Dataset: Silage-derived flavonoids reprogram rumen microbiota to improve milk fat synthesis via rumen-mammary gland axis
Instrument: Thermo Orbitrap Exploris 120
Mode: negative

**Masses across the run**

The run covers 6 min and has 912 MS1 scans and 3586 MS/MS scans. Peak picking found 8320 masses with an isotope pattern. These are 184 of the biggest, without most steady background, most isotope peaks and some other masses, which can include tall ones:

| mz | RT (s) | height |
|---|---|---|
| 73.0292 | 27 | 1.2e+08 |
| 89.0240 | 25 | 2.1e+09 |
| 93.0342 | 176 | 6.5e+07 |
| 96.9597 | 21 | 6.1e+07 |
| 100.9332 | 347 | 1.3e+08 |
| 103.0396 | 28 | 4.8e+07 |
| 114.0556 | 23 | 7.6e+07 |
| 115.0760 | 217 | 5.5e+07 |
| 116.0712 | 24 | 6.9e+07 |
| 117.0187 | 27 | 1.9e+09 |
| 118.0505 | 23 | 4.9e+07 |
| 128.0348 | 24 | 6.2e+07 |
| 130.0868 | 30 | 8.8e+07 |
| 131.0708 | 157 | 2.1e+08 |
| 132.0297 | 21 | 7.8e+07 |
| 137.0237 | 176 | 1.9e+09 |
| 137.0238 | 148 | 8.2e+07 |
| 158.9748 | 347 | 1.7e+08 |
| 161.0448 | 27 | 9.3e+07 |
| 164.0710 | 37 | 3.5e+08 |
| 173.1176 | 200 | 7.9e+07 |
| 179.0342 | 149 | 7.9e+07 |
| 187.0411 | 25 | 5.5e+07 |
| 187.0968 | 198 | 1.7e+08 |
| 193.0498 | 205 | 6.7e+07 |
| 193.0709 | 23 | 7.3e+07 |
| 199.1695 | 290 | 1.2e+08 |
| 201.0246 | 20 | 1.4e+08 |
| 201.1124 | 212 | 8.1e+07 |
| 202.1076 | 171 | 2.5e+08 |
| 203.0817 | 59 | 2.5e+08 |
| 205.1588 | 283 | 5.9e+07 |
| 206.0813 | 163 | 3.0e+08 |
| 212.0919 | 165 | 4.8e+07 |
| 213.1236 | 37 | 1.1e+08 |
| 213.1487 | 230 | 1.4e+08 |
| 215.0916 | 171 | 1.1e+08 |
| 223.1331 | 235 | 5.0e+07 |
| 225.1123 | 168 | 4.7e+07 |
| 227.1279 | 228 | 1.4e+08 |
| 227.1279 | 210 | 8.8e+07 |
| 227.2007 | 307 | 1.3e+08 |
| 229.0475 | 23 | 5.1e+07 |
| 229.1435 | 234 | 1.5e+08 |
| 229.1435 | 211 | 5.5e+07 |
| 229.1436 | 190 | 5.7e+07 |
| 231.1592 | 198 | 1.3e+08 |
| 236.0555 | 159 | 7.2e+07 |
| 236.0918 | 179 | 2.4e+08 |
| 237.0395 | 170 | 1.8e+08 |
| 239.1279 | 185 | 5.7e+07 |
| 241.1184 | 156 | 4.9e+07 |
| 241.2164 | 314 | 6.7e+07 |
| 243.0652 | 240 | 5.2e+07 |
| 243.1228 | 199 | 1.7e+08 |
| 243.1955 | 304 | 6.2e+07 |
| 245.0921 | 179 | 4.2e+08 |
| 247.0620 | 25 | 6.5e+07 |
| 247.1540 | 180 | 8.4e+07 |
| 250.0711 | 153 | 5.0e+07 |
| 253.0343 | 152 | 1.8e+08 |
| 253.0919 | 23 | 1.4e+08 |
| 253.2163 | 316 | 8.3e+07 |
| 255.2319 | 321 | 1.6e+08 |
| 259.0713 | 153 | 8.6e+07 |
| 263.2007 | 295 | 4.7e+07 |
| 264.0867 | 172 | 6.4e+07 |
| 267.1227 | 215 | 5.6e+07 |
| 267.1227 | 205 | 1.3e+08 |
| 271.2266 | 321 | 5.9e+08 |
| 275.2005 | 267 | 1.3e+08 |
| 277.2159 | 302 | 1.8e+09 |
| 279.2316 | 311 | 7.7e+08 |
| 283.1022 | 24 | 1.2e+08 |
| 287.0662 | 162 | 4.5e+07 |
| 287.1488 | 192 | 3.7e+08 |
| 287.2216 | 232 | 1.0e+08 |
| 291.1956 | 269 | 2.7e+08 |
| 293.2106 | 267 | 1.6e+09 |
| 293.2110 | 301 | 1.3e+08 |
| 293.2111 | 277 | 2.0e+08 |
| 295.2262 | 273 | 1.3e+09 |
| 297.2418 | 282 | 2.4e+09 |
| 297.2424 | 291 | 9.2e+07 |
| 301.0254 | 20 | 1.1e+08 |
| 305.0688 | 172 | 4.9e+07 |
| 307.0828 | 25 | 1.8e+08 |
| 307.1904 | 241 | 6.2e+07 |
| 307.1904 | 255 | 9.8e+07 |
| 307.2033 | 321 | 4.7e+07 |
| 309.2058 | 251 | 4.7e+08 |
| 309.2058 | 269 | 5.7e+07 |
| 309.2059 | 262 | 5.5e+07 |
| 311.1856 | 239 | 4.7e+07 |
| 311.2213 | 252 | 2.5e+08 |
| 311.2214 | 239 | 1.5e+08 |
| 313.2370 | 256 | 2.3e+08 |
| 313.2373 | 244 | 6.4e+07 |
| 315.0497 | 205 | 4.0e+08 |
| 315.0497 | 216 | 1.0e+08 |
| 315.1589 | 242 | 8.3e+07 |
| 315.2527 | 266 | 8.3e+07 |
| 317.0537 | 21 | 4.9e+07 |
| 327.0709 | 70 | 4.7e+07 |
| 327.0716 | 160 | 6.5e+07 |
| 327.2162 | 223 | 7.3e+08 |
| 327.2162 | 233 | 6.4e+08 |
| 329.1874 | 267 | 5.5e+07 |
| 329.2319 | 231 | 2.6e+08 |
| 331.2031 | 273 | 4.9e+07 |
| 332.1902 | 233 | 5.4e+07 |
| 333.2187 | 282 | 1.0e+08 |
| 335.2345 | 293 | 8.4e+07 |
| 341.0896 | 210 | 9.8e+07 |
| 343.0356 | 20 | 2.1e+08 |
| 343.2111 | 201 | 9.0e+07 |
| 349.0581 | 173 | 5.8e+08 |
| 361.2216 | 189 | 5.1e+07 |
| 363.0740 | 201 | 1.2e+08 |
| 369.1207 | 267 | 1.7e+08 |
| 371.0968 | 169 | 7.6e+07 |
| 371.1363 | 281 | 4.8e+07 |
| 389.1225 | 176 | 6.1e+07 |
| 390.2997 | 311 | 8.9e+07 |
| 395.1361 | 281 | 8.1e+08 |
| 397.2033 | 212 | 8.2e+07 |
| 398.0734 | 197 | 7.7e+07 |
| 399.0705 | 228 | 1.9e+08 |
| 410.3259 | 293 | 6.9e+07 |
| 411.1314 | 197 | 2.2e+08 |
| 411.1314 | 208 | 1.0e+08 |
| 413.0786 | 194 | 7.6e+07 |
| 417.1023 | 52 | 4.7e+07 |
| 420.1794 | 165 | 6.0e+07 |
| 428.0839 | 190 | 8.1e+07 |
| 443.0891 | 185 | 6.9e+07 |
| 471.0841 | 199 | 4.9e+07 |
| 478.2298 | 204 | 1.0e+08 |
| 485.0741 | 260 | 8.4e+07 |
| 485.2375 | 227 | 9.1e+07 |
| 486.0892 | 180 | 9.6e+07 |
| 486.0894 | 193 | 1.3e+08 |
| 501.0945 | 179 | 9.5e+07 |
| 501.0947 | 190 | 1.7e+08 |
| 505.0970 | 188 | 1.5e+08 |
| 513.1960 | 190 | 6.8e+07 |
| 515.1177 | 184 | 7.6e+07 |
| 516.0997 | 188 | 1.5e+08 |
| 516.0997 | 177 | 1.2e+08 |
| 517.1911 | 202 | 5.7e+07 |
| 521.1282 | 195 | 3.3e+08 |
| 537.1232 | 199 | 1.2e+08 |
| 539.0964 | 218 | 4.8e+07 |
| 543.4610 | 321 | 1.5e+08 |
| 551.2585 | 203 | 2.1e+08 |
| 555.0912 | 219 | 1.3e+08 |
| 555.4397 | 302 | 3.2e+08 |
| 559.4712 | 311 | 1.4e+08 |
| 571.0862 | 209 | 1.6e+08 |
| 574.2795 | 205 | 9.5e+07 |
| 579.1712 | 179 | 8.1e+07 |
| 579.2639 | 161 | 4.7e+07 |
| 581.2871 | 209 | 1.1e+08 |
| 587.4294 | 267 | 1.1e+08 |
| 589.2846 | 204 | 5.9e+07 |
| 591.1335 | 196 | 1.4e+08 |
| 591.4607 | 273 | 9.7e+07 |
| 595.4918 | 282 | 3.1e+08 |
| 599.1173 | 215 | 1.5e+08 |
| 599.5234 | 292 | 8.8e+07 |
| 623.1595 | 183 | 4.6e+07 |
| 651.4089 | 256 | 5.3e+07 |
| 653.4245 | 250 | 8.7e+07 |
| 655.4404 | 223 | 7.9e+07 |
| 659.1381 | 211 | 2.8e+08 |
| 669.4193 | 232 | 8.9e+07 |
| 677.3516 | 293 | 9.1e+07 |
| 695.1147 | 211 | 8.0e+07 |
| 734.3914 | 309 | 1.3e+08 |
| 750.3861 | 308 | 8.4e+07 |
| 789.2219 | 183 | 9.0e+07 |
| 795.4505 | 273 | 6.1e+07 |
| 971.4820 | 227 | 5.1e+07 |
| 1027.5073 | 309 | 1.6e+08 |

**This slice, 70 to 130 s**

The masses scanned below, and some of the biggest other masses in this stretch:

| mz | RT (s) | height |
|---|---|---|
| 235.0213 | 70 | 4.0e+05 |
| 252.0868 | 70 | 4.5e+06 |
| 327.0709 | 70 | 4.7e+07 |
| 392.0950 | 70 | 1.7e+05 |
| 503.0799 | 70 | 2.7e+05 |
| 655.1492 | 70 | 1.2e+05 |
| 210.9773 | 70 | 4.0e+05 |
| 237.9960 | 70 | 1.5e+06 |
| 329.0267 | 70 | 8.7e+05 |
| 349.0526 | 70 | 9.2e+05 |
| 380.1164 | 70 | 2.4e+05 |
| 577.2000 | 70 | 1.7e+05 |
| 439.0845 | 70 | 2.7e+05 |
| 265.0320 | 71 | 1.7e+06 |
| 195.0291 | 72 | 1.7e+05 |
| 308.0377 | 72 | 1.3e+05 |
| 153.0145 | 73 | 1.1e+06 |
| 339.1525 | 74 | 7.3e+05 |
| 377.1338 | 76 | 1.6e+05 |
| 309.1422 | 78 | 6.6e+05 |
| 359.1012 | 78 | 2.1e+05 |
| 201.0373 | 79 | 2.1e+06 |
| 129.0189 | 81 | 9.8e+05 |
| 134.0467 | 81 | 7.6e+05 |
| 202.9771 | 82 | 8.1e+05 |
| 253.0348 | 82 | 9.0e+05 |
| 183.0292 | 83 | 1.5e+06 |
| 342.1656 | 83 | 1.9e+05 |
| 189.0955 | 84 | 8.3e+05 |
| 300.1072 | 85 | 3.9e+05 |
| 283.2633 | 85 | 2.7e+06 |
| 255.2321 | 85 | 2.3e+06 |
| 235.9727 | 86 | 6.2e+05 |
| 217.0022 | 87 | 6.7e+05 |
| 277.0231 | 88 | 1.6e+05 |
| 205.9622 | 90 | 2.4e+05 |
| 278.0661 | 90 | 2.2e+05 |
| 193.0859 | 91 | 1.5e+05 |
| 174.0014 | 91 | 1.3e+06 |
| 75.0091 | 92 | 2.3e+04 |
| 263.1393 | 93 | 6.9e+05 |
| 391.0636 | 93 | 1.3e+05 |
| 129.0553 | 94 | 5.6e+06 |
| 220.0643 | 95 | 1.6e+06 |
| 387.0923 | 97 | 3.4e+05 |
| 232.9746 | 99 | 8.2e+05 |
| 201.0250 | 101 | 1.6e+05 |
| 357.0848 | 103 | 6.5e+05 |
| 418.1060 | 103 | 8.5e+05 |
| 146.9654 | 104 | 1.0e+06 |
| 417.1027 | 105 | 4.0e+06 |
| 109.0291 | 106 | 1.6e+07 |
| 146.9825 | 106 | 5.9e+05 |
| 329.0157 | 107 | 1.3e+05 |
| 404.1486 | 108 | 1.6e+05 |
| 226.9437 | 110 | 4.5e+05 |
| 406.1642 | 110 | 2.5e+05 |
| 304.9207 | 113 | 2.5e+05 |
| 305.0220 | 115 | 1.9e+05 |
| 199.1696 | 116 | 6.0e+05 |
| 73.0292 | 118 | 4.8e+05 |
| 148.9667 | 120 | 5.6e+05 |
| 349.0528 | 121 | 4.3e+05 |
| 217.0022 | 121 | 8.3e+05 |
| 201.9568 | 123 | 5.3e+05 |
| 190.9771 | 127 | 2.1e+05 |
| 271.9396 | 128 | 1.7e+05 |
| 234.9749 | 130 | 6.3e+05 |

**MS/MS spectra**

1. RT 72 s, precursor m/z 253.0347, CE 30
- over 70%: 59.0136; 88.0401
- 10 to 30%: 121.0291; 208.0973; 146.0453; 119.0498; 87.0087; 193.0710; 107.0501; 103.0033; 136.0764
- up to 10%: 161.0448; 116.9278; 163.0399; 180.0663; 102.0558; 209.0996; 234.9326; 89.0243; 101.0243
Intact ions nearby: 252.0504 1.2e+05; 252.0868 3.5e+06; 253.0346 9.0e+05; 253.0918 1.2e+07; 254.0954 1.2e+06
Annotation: Fragments with one fitting formula: 146.0453 C5H8NO4-, 107.0501 C7H7O-, 103.0033 C3H3O4-, 102.0558 C4H8NO2-, 88.0401 C3H6NO2-, 87.0087 C3H3O3-, 59.0136 C2H3O2-. Tentative formulas, best first: C3H15N2O7P2- 0.10. The spectrum may be mixed.

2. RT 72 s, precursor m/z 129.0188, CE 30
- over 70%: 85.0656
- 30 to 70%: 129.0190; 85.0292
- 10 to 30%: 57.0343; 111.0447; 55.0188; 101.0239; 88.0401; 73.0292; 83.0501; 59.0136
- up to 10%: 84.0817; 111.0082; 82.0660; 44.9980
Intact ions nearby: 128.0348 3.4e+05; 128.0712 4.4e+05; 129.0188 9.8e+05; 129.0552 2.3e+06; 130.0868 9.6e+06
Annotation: Composition C5H5O4-; not identified further. The spectrum may be mixed.

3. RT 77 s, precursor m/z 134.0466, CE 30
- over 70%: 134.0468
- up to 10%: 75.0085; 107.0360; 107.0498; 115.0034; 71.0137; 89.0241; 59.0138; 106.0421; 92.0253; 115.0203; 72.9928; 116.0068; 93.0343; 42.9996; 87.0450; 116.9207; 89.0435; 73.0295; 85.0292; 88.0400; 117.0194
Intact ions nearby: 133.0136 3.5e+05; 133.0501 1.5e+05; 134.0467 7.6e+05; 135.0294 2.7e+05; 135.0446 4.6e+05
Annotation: Composition C5H4N5-; not identified further.

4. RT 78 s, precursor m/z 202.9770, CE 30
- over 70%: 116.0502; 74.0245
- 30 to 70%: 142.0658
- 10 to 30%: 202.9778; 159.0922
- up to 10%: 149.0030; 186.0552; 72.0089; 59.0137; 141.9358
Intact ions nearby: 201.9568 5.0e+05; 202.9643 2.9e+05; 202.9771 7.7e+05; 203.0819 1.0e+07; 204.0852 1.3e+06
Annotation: Unassigned. The spectrum may be mixed.

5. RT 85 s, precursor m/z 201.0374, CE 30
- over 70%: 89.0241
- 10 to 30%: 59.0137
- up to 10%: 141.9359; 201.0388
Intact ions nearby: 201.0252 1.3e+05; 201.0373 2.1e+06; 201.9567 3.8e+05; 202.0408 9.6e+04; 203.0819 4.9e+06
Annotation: C6H10NaO6-; most likely C6H12O6 as [M+Na-2H]-. No structure assigned. This ion alone may not settle the call.
Peaks:
  59.0137 = C2H3O2-
  89.0241 = C3H5O3-
  201.0388 = C6H10NaO6- (precursor)

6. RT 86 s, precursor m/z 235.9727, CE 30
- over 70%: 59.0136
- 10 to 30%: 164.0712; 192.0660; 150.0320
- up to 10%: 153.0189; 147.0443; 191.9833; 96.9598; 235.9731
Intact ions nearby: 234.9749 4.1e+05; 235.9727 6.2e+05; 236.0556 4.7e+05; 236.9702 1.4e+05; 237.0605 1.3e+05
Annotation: Probably not a sample metabolite as such: salt cluster ion, C4H8NO6PK-.

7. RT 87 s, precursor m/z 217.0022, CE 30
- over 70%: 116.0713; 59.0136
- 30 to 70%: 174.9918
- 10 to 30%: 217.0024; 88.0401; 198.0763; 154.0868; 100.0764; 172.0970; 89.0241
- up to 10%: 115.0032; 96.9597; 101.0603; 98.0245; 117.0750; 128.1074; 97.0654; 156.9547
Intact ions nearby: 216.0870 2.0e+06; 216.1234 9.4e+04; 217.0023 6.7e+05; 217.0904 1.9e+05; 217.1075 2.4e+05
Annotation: Precursor loses C2H2O to 174.9918. Fragments with one fitting formula: 115.0032 C4H3O4-, 98.0245 C4H4NO2-, 89.0241 C3H5O3-, 59.0136 C2H3O2-. The spectrum may be mixed.

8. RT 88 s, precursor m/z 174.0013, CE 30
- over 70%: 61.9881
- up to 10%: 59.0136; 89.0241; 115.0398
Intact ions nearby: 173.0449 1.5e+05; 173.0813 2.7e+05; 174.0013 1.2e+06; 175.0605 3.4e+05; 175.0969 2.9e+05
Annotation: No annotation.

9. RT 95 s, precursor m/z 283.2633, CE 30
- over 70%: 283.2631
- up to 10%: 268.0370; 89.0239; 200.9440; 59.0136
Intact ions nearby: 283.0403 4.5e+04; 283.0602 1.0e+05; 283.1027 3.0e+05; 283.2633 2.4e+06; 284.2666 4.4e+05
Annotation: Composition C18H35O2-; not identified further.

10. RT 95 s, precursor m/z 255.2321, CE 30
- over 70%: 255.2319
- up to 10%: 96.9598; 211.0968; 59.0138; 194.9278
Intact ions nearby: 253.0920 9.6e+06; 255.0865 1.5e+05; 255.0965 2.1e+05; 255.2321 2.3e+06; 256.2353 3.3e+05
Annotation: Ion formula probably C16H31O2-.

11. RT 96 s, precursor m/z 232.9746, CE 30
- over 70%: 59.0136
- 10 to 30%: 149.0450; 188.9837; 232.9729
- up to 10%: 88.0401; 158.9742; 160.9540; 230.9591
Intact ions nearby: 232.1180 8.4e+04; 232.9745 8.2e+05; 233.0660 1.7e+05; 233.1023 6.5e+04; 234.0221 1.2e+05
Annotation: Fragments with one fitting formula: 59.0136 C2H3O2-. Tentative formulas, best first: C7H5O7S- 0.59. Top candidate: [M-H]- of C7H6O7S.

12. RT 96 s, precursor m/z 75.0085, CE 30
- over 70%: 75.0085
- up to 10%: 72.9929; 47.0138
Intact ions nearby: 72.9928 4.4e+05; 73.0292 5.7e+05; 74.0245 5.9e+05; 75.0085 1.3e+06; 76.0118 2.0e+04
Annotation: Composition C2H3O3-; not identified further. This scan alone may not settle the call.

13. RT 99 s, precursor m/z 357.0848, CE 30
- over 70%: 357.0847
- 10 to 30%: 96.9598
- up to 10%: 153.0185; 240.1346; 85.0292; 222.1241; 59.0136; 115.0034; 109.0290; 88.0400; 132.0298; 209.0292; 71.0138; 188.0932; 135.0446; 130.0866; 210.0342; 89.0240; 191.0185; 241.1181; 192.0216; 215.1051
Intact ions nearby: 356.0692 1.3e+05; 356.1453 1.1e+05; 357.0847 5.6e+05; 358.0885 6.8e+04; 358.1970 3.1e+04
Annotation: Ion formula probably C12H21O10S-.
Peaks:
  59.0136 = C2H3O2-
  71.0138 = C3H3O2-
  85.0292 = C4H5O2-
  89.0240 = C3H5O3-
  96.9598 = HO4S-
  109.0290 = C6H5O2-
  115.0034 = C4H3O4-
  135.0446 = C8H7O2-
  153.0185 = C7H5O4-
  191.0185 = C6H7O7-
  209.0292 = C6H9O8-
  357.0847 = C12H21O10S- (precursor)

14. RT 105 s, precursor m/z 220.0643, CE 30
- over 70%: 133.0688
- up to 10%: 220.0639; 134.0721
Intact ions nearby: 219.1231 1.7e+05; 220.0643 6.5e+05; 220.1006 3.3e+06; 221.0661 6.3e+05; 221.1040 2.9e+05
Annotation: Not annotated. The spectrum may be mixed.

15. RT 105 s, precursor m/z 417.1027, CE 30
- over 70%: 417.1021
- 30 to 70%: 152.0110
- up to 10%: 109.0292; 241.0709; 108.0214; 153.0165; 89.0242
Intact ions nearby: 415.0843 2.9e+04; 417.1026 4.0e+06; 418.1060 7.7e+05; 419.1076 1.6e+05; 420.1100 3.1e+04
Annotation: [M-H]- of C17H22O12; a weak lead is O=C(O)c1cc(OC2OCC(O)C(O)C2OC2OCC(O)(CO)C2O)ccc1O or something close to it. Class: Organooxygen compounds.
Peaks:
  89.0242 = C3H5O3-
  108.0214 = C6H4O2-•
  109.0292 = C6H5O2-
  152.0110 = C7H4O4-•
  241.0709 = C11H13O6-
  417.1021 = C17H21O12- (precursor)
Candidates for C17H22O12 [M-H]-, with the chance of each:
  O=C(O)c1cc(OC2OCC(O)C(O)C2OC2OCC(O)(CO)C2O)ccc1O: 0.30
  other: 0.70

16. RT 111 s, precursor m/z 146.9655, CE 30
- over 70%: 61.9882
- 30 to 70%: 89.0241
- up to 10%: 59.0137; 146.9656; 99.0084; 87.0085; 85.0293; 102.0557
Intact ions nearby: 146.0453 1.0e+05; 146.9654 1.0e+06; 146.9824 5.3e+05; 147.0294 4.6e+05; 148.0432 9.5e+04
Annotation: Unassigned. The spectrum may be mixed.

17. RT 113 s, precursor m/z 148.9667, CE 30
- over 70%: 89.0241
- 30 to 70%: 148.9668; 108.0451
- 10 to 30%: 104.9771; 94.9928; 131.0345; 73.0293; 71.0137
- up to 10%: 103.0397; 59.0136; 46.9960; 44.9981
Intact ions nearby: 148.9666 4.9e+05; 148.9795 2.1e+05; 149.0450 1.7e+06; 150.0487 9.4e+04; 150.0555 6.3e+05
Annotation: Unknown. The spectrum may be mixed.

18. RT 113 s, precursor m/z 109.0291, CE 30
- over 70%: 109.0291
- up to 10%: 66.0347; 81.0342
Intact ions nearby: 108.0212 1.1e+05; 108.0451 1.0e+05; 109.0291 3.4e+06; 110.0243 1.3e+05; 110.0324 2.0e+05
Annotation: C6H5O2-; most likely C6H6O2 as [M-H]-. No structure assigned.

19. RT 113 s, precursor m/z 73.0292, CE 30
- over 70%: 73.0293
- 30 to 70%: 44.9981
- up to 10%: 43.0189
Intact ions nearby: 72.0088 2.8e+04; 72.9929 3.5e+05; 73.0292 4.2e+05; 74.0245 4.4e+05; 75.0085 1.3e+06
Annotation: Composition C3H5O2-; not identified further. This scan alone may not settle the call.
Peaks:
  43.0189 = C2H3O- (CH2O lost)
  44.9981 = CHO2- (C2H4 lost)
  73.0293 = C3H5O2- (precursor)
Candidates, with the chance of each:
  propionate, CCC(=O)O as [M-H]-: 0.31
  Hydroxyacetone, CC(=O)CO as [M-H]-: 0.03
  Glycerol, OCC(O)CO as [M-H-H2O]-: 0.03
  other: 0.63

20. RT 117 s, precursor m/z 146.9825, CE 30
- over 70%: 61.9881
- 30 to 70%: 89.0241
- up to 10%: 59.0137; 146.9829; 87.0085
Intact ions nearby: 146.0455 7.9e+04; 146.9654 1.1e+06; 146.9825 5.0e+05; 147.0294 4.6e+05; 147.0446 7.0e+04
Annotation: No annotation. The spectrum may be mixed.

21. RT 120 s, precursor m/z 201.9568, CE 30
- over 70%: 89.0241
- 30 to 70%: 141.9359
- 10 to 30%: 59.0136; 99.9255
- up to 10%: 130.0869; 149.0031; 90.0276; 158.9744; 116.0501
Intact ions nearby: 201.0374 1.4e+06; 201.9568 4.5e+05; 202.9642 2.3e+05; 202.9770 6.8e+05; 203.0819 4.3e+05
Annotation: Precursor loses C2H4O2 to 141.9359.

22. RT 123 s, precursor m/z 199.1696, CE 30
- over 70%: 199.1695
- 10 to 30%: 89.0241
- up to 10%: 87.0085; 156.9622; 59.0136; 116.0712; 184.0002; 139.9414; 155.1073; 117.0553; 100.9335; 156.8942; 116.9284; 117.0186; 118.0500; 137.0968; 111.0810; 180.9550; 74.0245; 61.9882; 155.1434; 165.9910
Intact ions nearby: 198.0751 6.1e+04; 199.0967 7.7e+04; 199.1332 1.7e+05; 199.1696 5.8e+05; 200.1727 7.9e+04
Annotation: C12H23O2-; most likely C12H24O2 as [M-H]-. No structure assigned.

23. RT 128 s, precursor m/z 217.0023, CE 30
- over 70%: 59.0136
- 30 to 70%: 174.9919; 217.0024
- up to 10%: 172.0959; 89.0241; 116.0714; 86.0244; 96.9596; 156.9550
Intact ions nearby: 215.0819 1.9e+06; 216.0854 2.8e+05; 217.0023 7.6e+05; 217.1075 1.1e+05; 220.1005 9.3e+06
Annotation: Precursor loses C2H2O to 174.9919. Fragments with one fitting formula: 89.0241 C3H5O3-, 86.0244 C3H4NO2-, 59.0136 C2H3O2-. Tentative formulas, best first: C4H11O6P2- 0.20.

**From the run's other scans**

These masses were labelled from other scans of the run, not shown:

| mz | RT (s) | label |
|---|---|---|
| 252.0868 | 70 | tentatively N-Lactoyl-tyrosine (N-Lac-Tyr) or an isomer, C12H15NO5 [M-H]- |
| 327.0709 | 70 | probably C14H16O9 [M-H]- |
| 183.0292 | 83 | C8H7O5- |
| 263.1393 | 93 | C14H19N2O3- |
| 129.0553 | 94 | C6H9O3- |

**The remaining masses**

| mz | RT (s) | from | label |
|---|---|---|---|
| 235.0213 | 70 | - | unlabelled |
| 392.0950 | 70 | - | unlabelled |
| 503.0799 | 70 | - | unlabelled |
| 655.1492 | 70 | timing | probably [2M-H]- of the molecule that gives 327.0709 (C14H16O9) |
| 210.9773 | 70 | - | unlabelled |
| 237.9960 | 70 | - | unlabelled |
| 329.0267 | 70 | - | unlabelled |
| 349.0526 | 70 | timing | probably [M+Na-2H]- of the molecule that gives 327.0709 (C14H16O9) |
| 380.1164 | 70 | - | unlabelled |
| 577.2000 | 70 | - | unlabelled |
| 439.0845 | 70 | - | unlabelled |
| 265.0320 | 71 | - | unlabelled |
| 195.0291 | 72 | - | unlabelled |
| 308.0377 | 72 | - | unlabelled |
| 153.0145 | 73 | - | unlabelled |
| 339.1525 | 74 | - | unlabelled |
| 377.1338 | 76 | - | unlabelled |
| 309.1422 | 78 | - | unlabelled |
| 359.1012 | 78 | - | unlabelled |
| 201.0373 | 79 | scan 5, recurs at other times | probably C6H12O6 [M+Na-2H]- (perhaps background, or a peak's tail) |
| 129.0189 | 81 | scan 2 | probably C5H5O4- (the spectrum may be mixed) |
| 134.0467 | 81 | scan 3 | probably C5H4N5- |
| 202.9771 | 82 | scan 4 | unlabelled |
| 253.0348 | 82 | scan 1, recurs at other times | unlabelled (perhaps background, or a peak's tail) |
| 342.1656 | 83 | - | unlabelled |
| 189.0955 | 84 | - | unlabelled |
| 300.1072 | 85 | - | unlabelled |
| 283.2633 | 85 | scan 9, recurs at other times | probably C18H35O2- (perhaps background, or a peak's tail) |
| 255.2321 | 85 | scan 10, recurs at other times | tentatively C16H31O2- (perhaps background, or a peak's tail) |
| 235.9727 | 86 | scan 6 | probably a salt cluster ion |
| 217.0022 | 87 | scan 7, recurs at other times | unlabelled (perhaps background, or a peak's tail) |
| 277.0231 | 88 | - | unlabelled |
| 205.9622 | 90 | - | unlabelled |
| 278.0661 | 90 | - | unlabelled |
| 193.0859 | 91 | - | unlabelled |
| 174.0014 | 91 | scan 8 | unlabelled |
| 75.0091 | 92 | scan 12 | probably C2H3O3- |
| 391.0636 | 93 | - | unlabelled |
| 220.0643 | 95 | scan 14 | unlabelled |
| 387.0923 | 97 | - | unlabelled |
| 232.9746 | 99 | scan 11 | unlabelled |
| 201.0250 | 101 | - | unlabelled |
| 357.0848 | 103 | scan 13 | tentatively C12H21O10S- |
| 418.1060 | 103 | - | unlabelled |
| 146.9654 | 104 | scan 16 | unlabelled |
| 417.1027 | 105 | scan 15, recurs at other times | tentatively O=C(O)c1cc(OC2OCC(O)C(O)C2OC2OCC(O)(CO)C2O)ccc1O or an isomer, C17H22O12 [M-H]- (perhaps background, or a peak's tail) |
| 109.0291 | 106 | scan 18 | probably C6H6O2 [M-H]- |
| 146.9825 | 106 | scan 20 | unlabelled |
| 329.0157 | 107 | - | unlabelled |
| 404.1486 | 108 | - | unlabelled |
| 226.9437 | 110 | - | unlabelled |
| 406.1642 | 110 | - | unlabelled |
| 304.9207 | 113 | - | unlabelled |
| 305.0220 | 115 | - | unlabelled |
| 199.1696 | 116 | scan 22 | probably C12H24O2 [M-H]- |
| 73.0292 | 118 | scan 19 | probably C3H5O2- |
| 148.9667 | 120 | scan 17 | unlabelled |
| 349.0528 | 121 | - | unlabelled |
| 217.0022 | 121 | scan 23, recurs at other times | unlabelled (perhaps background, or a peak's tail) |
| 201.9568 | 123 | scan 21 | unlabelled |
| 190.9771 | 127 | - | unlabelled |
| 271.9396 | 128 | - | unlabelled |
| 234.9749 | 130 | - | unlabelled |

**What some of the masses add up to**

- At 70 s, 3 masses probably come from one molecule, C14H16O9: 327.0709 [M-H]-, 349.0526 [M+Na-2H]- and 655.1492 [2M-H]-.